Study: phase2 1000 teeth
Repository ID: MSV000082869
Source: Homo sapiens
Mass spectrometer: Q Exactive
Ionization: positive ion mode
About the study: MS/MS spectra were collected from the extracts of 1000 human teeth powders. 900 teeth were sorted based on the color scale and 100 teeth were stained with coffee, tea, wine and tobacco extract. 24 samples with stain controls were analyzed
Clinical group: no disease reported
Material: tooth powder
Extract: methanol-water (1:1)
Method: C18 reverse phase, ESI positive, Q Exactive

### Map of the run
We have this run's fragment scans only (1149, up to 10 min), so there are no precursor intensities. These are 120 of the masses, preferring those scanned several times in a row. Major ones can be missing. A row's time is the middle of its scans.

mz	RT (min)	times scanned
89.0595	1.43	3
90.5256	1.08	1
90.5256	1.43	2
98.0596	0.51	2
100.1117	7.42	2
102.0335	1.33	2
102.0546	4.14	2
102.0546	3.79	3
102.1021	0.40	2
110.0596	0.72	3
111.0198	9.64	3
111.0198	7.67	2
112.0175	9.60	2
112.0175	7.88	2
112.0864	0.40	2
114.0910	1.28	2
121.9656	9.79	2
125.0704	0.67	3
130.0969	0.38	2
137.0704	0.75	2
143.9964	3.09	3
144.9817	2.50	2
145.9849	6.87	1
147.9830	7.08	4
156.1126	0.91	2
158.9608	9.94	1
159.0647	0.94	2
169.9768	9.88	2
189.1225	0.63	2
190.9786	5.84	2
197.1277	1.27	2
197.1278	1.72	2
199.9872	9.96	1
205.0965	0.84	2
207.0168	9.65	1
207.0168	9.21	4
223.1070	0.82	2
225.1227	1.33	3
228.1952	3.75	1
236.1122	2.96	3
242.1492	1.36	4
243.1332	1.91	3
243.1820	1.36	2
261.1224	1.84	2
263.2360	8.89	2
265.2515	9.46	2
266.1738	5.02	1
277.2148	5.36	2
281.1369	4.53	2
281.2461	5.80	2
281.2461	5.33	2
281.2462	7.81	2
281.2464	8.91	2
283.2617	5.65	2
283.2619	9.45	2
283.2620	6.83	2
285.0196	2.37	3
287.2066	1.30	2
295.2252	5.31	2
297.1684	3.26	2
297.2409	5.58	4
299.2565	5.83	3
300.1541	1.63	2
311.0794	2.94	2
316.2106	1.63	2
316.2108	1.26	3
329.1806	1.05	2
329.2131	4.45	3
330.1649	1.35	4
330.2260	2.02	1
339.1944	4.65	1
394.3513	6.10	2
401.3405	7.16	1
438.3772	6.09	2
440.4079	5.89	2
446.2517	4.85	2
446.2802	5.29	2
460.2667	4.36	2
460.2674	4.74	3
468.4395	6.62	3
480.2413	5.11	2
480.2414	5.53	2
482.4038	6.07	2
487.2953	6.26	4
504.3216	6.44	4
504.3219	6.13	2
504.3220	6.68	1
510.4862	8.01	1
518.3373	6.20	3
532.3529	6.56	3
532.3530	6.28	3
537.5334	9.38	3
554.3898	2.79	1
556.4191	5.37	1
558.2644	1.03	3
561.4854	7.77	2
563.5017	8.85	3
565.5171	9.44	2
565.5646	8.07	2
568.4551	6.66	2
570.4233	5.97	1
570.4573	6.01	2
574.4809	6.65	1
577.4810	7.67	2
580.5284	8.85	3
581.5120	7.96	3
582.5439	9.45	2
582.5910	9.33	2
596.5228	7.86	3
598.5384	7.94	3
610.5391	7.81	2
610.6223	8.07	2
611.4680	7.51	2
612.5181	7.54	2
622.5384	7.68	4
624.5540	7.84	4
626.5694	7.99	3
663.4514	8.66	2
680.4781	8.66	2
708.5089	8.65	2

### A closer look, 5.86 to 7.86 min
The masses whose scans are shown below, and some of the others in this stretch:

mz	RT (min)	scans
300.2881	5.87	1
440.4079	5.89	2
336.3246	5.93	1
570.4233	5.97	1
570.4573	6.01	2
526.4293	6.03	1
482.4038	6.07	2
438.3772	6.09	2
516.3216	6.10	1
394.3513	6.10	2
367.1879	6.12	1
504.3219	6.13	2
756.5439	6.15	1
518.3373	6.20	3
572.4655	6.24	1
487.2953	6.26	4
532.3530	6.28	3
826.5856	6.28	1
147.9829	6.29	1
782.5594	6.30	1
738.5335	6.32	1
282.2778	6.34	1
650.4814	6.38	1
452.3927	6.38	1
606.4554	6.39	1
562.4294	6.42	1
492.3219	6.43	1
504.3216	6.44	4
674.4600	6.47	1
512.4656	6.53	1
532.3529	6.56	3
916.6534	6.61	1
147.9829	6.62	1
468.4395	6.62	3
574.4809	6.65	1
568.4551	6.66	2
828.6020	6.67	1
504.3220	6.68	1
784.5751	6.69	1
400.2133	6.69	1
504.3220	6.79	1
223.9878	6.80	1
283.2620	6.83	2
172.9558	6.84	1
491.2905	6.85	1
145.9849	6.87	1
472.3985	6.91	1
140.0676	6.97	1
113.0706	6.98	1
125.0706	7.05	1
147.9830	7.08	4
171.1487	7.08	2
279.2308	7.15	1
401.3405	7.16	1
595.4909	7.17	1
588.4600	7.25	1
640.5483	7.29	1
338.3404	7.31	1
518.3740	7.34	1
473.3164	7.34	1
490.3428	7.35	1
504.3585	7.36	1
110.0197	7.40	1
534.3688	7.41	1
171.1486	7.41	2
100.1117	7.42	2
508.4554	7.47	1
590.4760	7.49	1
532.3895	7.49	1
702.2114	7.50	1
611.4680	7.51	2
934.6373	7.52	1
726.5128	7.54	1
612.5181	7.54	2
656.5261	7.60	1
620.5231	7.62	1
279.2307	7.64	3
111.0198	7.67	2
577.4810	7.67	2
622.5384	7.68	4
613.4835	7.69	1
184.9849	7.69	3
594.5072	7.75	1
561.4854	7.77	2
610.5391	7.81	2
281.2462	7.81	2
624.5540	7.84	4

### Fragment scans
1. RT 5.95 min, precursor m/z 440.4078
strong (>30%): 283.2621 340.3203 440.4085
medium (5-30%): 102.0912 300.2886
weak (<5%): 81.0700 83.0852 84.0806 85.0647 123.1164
C27H54NO3+; most likely C27H53NO3 as [M+H]+. No structure assigned. Estimated probability 0.97.
Assigned peaks: 440.4085 = C27H54NO3+ (precursor); 340.3203 = C21H42NO2+; 300.2886 = C18H38NO2+; 283.2621 = C18H35O2+; 123.1164 = C9H15+; 102.0912 = C5H12NO+; 85.0647 = C5H9O+; 83.0852 = C6H11+
Possible structures for C27H53NO3 [M+H]+ (probability): CCCCCCCCCCCCCCCC(=O)OCCN1C(C)(C)CC(O)CC1(C)C (in silico), p=0.20; none of these, p=0.80

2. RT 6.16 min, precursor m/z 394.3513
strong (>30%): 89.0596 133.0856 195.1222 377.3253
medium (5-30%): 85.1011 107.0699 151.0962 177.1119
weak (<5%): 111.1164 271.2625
C21H48NO5+; most likely C21H44O5 as [M+NH4]+. No structure assigned. Estimated probability 0.95. Likely class: Organooxygen compounds.
Assigned peaks: 377.3253 = C21H45O5+ (loss of NH3); 195.1222 = C8H19O5+; 151.0962 = C6H15O4+; 107.0699 = C4H11O3+; 85.1011 = C6H13+
Possible structures for C21H44O5 [M+NH4]+ (probability): 2-[2-[2-(2-tridecoxyethoxy)ethoxy]ethoxy]ethanol, CCCCCCCCCCCCCOCCOCCOCCOCCO, p=0.13; 2-[2-[2-(2-tridecan-7-yloxyethoxy)ethoxy]ethoxy]ethanol, CCCCCCC(CCCCCC)OCCOCCOCCOCCO, p=0.06; CCCCCCCCCCCC(C)OCCOCCOCCOCCO (in silico), p=0.04; none of these, p=0.77

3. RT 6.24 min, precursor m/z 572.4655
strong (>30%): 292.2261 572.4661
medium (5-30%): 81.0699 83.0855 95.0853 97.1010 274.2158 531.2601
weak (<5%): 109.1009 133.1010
Formula only (level 4): ion C36H62NO4+; adduct uncertain.
Assigned peaks: 572.4661 = C36H62NO4+ (precursor); 292.2261 = C18H30NO2+; 274.2158 = C18H28NO+; 133.1010 = C10H13+; 109.1009 = C8H13+; 97.1010 = C7H13+; 95.0853 = C7H11+; 83.0855 = C6H11+; 81.0699 = C6H9+

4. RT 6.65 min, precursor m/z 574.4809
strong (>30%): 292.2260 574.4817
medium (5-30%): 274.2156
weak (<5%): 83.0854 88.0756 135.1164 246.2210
Ion formula probably C36H64NO4+. Estimated probability 0.78.
Assigned peaks: 574.4817 = C36H64NO4+ (precursor); 292.2260 = C18H30NO2+; 274.2156 = C18H28NO+; 88.0756 = C4H10NO+

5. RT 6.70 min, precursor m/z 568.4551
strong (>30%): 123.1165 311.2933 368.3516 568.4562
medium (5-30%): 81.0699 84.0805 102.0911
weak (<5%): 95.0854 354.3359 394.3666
Composition C33H62NO6+; not identified further. Estimated probability 0.99.
Assigned peaks: 568.4562 = C33H62NO6+ (precursor); 394.3666 = C25H48NO2+; 368.3516 = C23H46NO2+; 311.2933 = C20H39O2+; 123.1165 = C9H15+; 102.0911 = C5H12NO+; 84.0805 = C5H10N+; 81.0699 = C6H9+

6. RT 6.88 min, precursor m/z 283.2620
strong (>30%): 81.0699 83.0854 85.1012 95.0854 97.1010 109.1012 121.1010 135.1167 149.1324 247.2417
Composition C18H35O2+; not identified further. Estimated probability 1.00.
Assigned peaks: 247.2417 = C18H31+ (loss of 2 H2O); 149.1324 = C11H17+; 135.1167 = C10H15+; 121.1010 = C9H13+; 109.1012 = C8H13+; 97.1010 = C7H13+; 95.0854 = C7H11+; 85.1012 = C6H13+; 83.0854 = C6H11+; 81.0699 = C6H9+

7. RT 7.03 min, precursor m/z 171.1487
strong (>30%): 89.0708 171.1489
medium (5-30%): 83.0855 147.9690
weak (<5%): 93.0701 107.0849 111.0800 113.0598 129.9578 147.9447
C9H19N2O+; most likely C9H18N2O as [M+H]+. No structure assigned. Estimated probability 0.92.
Assigned peaks: 171.1489 = C9H19N2O+ (precursor); 111.0800 = C7H11O+ (loss of C2H8N2); 89.0708 = C3H9N2O+ (loss of C6H10); 83.0855 = C6H11+ (loss of C3H8N2O)

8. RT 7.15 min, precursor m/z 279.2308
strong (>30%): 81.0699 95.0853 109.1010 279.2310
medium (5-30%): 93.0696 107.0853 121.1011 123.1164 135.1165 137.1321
C18H30O2, seen as [M+H]+: FA 18:3. The chain is known only by its carbons and double bonds. Class: fatty acid.
Assigned peaks: 279.2310 = C18H31O2+ (precursor); 137.1321 = C10H17+; 135.1165 = C10H15+; 123.1164 = C9H15+; 121.1011 = C9H13+; 109.1010 = C8H13+; 107.0853 = C8H11+; 95.0853 = C7H11+; 93.0696 = C7H9+; 81.0699 = C6H9+

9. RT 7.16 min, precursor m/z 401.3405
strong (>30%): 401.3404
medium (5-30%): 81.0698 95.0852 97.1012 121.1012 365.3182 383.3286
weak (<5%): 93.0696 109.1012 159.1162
Composition C27H45O2+; not identified further. Estimated probability 1.00. Likely class: Steroids and steroid derivatives.
Assigned peaks: 401.3404 = C27H45O2+ (precursor); 383.3286 = C27H43O+ (loss of H2O); 365.3182 = C27H41+ (loss of 2 H2O); 159.1162 = C12H15+; 121.1012 = C9H13+; 109.1012 = C8H13+; 97.1012 = C7H13+; 95.0852 = C7H11+; 93.0696 = C7H9+; 81.0698 = C6H9+

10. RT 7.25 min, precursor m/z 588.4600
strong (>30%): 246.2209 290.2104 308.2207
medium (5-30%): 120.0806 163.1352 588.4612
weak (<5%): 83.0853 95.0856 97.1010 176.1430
Ion formula probably C36H62NO5+. Estimated probability 0.59.
Assigned peaks: 588.4612 = C36H62NO5+ (precursor); 308.2207 = C18H30NO3+; 290.2104 = C18H28NO2+; 246.2209 = C17H28N+; 176.1430 = C12H18N+; 120.0806 = C8H10N+

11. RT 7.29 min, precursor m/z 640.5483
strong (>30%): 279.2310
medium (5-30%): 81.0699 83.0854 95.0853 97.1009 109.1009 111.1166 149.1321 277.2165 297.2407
Ion formula probably C38H74NO6+.
Assigned peaks: 297.2407 = C18H33O3+; 279.2310 = C18H31O2+; 277.2165 = C18H29O2+; 149.1321 = C11H17+; 111.1166 = C8H15+; 109.1009 = C8H13+; 97.1009 = C7H13+; 95.0853 = C7H11+; 83.0854 = C6H11+; 81.0699 = C6H9+

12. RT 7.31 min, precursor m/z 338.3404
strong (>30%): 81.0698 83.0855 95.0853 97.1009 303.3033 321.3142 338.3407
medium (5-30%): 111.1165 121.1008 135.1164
C22H44NO+; most likely C22H43NO as [M+H]+. No structure assigned. Estimated probability 0.98. Likely class: Fatty Acyls.
Assigned peaks: 338.3407 = C22H44NO+ (precursor); 321.3142 = C22H41O+ (loss of NH3); 303.3033 = C22H39+ (loss of H2O + NH3); 135.1164 = C10H15+; 121.1008 = C9H13+; 111.1165 = C8H15+; 97.1009 = C7H13+; 95.0853 = C7H11+; 83.0855 = C6H11+; 81.0698 = C6H9+

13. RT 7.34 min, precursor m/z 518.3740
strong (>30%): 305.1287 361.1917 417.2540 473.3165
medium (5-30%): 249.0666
Formula candidates: C31H53NO3P+ 0.19. Mass differences fit C2H7N to 473.3165.

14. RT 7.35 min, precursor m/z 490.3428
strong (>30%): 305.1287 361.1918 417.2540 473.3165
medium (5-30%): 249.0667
Ion formula probably C29H49NO3P+. Estimated probability 0.78. Likely class: Benzene and substituted derivatives.
Assigned peaks: 473.3165 = C29H46O3P+ (loss of NH3); 417.2540 = C25H38O3P+ (loss of C4H11N); 361.1918 = C21H30O3P+; 305.1287 = C17H22O3P+; 249.0667 = C13H14O3P+

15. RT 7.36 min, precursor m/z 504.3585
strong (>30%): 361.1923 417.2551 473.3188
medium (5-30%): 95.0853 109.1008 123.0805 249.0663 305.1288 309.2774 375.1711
Formula candidates: C30H51NO3P+ 0.16. Mass differences fit CH5N to 473.3188. Small ions: 123.0805 C8H11O+, 109.1008 C8H13+, 95.0853 C7H11+.

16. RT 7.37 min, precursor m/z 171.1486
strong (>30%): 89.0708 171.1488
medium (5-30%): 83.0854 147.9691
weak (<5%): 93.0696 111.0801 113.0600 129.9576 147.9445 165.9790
C9H19N2O+; most likely C9H18N2O as [M+H]+. No structure assigned. Estimated probability 0.92.
Assigned peaks: 171.1488 = C9H19N2O+ (precursor); 111.0801 = C7H11O+ (loss of C2H8N2); 89.0708 = C3H9N2O+ (loss of C6H10); 83.0854 = C6H11+ (loss of C3H8N2O)

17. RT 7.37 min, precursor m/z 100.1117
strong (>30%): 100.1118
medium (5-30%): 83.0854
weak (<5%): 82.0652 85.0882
Composition C6H14N+; not identified further. Estimated probability 1.00.
Assigned peaks: 100.1118 = C6H14N+ (precursor); 83.0854 = C6H11+ (loss of NH3)

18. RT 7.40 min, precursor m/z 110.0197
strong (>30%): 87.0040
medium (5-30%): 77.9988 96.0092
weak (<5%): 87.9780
Reads as inorganic or metal-containing ion. A better scan would help confirm this. Estimated probability 0.90.

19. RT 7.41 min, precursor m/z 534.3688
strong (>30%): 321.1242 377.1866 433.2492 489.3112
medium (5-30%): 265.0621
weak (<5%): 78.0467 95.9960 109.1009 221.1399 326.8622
Formula candidates: C31H53NO4P+ 0.38. Mass differences fit C2H7N to 489.3112.

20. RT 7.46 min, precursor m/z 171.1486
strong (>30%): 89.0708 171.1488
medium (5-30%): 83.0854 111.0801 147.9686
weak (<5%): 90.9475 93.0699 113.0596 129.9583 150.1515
C9H19N2O+; most likely C9H18N2O as [M+H]+. No structure assigned. Estimated probability 0.92.
Assigned peaks: 171.1488 = C9H19N2O+ (precursor); 111.0801 = C7H11O+ (loss of C2H8N2); 89.0708 = C3H9N2O+ (loss of C6H10); 83.0854 = C6H11+ (loss of C3H8N2O)

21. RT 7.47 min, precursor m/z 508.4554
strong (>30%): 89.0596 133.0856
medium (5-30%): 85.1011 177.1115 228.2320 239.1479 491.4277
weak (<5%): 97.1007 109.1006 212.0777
Tentatively 2-[2-[2-[2-(2-octadecoxyethoxy)ethoxy]ethoxy]ethoxy]ethanol, CCCCCCCCCCCCCCCCCCOCCOCCOCCOCCOCCO or a related isomer (C28H58O6, [M+NH4]+). Estimated probability 0.59. Likely class: Organooxygen compounds.
Assigned peaks: 491.4277 = C28H59O6+ (loss of NH3); 239.1479 = C10H23O6+; 228.2320 = C14H30NO+; 109.1006 = C8H13+; 97.1007 = C7H13+; 85.1011 = C6H13+

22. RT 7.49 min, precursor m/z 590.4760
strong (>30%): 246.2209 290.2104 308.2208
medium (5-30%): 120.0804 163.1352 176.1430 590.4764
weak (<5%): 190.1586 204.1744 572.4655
Composition C36H64NO5+; not identified further. Estimated probability 0.93.
Assigned peaks: 590.4764 = C36H64NO5+ (precursor); 308.2208 = C18H30NO3+; 290.2104 = C18H28NO2+; 246.2209 = C17H28N+; 176.1430 = C12H18N+; 163.1352 = C11H17N+•; 120.0804 = C8H10N+

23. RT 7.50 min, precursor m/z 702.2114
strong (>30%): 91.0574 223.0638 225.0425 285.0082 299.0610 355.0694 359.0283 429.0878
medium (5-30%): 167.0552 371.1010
Reads as siloxane background ion. Estimated probability 0.95.

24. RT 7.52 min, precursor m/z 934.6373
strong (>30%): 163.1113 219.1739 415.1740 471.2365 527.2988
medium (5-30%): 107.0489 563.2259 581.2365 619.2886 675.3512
Likely CC(C)(C)c1cc(CCC(=O)OCC(CO)(COC(=O)CCc2cc(C(C)(C)C)c(O)c(C(C)(C)C)c2)COC(=O)CCc2cc(C(C)(C)C)c(O)c(C(C)(C)C)c2)cc(C(C)(C)C)c1O (C56H84O10, [M+NH4]+). Estimated probability 0.75.
Assigned peaks: 581.2365 = C32H37O10+; 527.2988 = C31H43O7+; 471.2365 = C27H35O7+; 415.1740 = C23H27O7+; 219.1739 = C15H23O+ (*Cc1cc(C(C)(C)C)c(O)c(C(C)(C)C)c1); 163.1113 = C11H15O+; 107.0489 = C7H7O+ hydroxybenzyl
Possible structures for C56H84O10 [M+NH4]+ (probability): CC(C)(C)c1cc(CCC(=O)OCC(CO)(COC(=O)CCc2cc(C(C)(C)C)c(O)c(C(C)(C)C)c2)COC(=O)CCc2cc(C(C)(C)C)c(O)c(C(C)(C)C)c2)cc(C(C)(C)C)c1O, p=0.75; none of these, p=0.25

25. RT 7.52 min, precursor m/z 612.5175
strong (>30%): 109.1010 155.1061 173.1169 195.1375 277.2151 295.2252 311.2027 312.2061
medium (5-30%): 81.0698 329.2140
Ion formula probably C36H70NO6+. Estimated probability 0.65.
Assigned peaks: 295.2252 = C18H31O3+; 277.2151 = C18H29O2+; 195.1375 = C12H19O2+; 173.1169 = C9H17O3+; 155.1061 = C9H15O2+; 109.1010 = C8H13+; 81.0698 = C6H9+

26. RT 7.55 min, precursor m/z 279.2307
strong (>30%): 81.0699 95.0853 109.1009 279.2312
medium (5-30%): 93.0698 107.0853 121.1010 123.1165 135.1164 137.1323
C18H30O2, seen as [M+H]+: FA 18:3. (fatty acid).
Assigned peaks: 279.2312 = C18H31O2+ (precursor); 137.1323 = C10H17+; 135.1164 = C10H15+; 123.1165 = C9H15+; 121.1010 = C9H13+; 109.1009 = C8H13+; 107.0853 = C8H11+; 95.0853 = C7H11+; 93.0698 = C7H9+; 81.0699 = C6H9+

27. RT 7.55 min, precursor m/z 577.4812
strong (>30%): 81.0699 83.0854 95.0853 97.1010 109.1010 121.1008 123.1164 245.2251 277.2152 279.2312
Ion formula probably C36H65O5+. Estimated probability 0.90.
Assigned peaks: 279.2312 = C18H31O2+; 277.2152 = C18H29O2+; 245.2251 = C18H29+; 123.1164 = C9H15+; 121.1008 = C9H13+; 109.1010 = C8H13+; 97.1010 = C7H13+; 95.0853 = C7H11+; 83.0854 = C6H11+; 81.0699 = C6H9+

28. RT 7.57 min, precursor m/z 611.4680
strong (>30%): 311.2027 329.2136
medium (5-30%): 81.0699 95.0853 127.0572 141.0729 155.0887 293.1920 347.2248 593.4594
Formula candidates: C36H67O5S+ 0.42. Mass differences fit H2O to 593.4594. Small ions: 95.0853 C7H11+, 81.0699 C6H9+.

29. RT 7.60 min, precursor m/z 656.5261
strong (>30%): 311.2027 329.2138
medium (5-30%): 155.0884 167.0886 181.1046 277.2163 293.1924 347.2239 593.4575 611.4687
Formula candidates: C38H74NO5S+ 0.11.

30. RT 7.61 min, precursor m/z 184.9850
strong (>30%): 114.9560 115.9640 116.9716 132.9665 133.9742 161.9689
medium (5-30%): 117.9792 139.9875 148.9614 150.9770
Reads as inorganic or metal-containing ion. Estimated probability 0.80.

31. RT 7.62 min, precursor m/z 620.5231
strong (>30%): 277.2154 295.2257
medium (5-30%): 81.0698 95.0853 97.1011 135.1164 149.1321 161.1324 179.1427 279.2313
Formula candidates: C38H70NO5+ 0.89. The first would be C38H66O5 as [M+NH4]+. If C38H70NO5+: assigned ions: 295.2257 C18H31O3+, 279.2313 C18H31O2+, 277.2154 C18H29O2+, 179.1427 C12H19O+, 161.1324 C12H17+, 149.1321 C11H17+, 135.1164 C10H15+, 97.1011 C7H13+, 95.0853 C7H11+, 81.0698 C6H9+.

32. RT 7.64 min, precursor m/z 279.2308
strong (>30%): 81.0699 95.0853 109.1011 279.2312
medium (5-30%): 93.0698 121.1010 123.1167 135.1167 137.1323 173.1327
C18H30O2, [M+H]+: FA 18:3 or an isomer (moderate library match). Double-bond position and branching are not determined.
Assigned peaks: 279.2312 = C18H31O2+ (precursor); 137.1323 = C10H17+; 135.1167 = C10H15+; 123.1167 = C9H15+; 121.1010 = C9H13+; 109.1011 = C8H13+; 95.0853 = C7H11+; 93.0698 = C7H9+; 81.0699 = C6H9+

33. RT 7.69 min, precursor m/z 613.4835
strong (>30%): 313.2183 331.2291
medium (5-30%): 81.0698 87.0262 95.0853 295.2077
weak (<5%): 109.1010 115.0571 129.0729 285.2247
Formula candidates: C36H69O5S+ 0.35. Small ions: 95.0853 C7H11+, 81.0698 C6H9+.

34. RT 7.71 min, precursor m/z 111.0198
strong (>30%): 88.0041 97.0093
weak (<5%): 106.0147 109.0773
Ion formula probably C2H8O3P+. A better scan would help confirm this. Much of the strong signal is not assigned to this ion.

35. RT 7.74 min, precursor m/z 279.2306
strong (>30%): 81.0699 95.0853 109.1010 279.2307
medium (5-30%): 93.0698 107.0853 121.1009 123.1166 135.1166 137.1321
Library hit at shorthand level: FA 18:3 | C18H30O2 | [M+H]+. The chain is known only by its carbons and double bonds.
Assigned peaks: 279.2307 = C18H31O2+ (precursor); 137.1321 = C10H17+; 135.1166 = C10H15+; 123.1166 = C9H15+; 121.1009 = C9H13+; 109.1010 = C8H13+; 107.0853 = C8H11+; 95.0853 = C7H11+; 93.0698 = C7H9+; 81.0699 = C6H9+

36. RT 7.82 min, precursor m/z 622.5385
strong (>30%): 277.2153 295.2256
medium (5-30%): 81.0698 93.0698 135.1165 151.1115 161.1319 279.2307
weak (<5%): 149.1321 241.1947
Ion formula probably C38H72NO5+. Another ion of the same compound would help confirm this. Estimated probability 0.65.
Assigned peaks: 295.2256 = C18H31O3+; 279.2307 = C18H31O2+; 277.2153 = C18H29O2+; 241.1947 = C18H25+; 161.1319 = C12H17+; 151.1115 = C10H15O+; 149.1321 = C11H17+; 135.1165 = C10H15+; 93.0698 = C7H9+; 81.0698 = C6H9+

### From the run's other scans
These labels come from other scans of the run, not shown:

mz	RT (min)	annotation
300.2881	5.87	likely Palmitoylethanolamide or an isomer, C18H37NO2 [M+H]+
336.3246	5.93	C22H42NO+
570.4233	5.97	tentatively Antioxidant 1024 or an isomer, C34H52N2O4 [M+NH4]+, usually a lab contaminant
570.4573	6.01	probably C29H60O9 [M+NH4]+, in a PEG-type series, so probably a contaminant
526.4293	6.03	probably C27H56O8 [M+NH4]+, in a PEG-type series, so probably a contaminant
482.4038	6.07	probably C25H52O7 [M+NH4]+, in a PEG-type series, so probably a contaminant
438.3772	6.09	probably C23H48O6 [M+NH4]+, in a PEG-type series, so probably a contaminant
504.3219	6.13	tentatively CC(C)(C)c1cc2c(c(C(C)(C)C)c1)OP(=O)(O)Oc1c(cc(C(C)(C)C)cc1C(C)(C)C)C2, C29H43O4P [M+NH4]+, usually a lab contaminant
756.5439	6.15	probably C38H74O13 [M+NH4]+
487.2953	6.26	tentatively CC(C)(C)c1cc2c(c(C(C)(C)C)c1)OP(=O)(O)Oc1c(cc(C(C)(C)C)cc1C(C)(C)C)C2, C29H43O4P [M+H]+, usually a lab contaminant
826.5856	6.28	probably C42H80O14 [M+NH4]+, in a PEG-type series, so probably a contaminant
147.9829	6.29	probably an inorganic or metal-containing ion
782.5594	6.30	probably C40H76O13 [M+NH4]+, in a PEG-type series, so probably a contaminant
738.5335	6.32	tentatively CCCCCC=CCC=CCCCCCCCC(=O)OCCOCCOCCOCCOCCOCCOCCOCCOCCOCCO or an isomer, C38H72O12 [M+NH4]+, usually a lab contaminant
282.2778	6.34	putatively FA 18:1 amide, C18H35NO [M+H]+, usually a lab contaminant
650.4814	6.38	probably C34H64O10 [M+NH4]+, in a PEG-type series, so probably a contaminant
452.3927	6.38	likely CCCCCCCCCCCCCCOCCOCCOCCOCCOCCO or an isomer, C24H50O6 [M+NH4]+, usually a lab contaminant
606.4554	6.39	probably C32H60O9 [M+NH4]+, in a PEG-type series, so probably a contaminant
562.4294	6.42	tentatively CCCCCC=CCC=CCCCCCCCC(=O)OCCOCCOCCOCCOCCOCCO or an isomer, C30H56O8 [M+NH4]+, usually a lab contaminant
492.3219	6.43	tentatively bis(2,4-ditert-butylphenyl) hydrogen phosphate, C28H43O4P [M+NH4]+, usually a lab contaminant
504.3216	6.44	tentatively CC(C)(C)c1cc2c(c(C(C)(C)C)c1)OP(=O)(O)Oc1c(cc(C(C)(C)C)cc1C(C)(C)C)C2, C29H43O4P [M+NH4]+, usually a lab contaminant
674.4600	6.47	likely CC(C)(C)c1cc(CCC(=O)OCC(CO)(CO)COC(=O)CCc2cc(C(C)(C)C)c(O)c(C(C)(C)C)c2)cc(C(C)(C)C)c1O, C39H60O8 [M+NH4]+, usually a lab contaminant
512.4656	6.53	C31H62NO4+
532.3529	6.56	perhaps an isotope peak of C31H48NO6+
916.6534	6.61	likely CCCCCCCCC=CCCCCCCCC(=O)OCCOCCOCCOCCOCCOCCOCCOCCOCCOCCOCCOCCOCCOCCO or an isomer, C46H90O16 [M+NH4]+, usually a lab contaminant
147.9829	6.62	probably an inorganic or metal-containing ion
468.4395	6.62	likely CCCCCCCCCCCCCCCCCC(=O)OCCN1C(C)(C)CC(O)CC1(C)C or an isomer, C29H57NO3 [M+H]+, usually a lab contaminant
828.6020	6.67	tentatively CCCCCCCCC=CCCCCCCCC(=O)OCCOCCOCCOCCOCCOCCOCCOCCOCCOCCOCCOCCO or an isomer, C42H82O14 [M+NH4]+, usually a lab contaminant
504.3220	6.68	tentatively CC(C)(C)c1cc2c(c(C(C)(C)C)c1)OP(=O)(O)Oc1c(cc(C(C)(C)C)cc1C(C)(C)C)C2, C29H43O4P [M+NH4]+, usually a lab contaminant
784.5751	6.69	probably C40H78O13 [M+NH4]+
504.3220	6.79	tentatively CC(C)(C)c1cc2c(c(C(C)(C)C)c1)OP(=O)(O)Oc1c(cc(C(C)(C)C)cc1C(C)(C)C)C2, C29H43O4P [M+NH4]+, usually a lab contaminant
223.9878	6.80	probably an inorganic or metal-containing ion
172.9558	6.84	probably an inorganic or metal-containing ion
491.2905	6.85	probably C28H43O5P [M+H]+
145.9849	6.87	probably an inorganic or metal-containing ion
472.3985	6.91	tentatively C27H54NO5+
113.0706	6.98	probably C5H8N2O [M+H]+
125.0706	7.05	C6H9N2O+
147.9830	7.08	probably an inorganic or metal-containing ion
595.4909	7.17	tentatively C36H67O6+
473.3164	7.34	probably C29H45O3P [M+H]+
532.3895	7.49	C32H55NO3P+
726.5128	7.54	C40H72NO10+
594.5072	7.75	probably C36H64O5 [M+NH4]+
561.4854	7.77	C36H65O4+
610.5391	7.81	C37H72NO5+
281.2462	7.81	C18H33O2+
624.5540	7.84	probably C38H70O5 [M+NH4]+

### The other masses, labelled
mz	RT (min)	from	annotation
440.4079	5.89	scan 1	probably C27H53NO3 [M+H]+
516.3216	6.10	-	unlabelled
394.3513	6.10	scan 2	probably C21H44O5 [M+NH4]+, in a PEG-type series, so probably a contaminant
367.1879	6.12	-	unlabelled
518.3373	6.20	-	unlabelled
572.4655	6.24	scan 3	C36H62NO4+
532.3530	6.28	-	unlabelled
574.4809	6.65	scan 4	tentatively C36H64NO4+
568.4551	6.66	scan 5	C33H62NO6+
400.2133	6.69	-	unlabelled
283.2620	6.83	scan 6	C18H35O2+
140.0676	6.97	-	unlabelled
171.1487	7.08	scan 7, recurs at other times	probably C9H18N2O [M+H]+ (perhaps background, or a peak's tail)
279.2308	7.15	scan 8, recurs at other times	putatively FA 18:3, C18H30O2 [M+H]+ (perhaps background, or a peak's tail)
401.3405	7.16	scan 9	C27H45O2+
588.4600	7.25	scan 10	tentatively C36H62NO5+
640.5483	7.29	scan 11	tentatively C38H74NO6+
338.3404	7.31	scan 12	probably C22H43NO [M+H]+
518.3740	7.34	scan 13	unlabelled
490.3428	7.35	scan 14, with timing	probably [M+NH4]+ of the molecule that gives 473.3164 (C29H45O3P)
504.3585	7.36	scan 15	unlabelled
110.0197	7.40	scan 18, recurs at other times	probably an inorganic or metal-containing ion (perhaps background, or a peak's tail)
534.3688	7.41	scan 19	unlabelled
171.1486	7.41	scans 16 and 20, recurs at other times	probably C9H18N2O [M+H]+ (perhaps background, or a peak's tail)
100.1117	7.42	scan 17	C6H14N+
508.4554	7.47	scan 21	tentatively 2-[2-[2-[2-(2-octadecoxyethoxy)ethoxy]ethoxy]ethoxy]ethanol or an isomer, C28H58O6 [M+NH4]+, usually a lab contaminant
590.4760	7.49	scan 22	C36H64NO5+
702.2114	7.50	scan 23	probably a siloxane background ion
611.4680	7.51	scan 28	unlabelled
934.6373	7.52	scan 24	likely CC(C)(C)c1cc(CCC(=O)OCC(CO)(COC(=O)CCc2cc(C(C)(C)C)c(O)c(C(C)(C)C)c2)COC(=O)CCc2cc(C(C)(C)C)c(O)c(C(C)(C)C)c2)cc(C(C)(C)C)c1O, C56H84O10 [M+NH4]+, usually a lab contaminant
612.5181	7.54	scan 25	tentatively C36H70NO6+
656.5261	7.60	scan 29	unlabelled
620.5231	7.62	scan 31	unlabelled
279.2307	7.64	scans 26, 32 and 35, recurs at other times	putatively FA 18:3, C18H30O2 [M+H]+ (perhaps background, or a peak's tail)
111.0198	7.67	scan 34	tentatively C2H8O3P+ (the spectrum may be mixed)
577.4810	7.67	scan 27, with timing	probably [M+H]+ of the molecule that gives 594.5072 (C36H64O5)
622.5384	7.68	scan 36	tentatively C38H72NO5+
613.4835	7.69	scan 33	unlabelled
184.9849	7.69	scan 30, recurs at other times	probably an inorganic or metal-containing ion (perhaps background, or a peak's tail)

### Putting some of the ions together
- At 7.34 min, 2 masses probably come from one molecule, C29H45O3P: 473.3164 [M+H]+ and 490.3428 [M+NH4]+.
- At 7.75 min, 2 masses probably come from one molecule, C36H64O5: 594.5072 [M+NH4]+ and 577.4810 [M+H]+.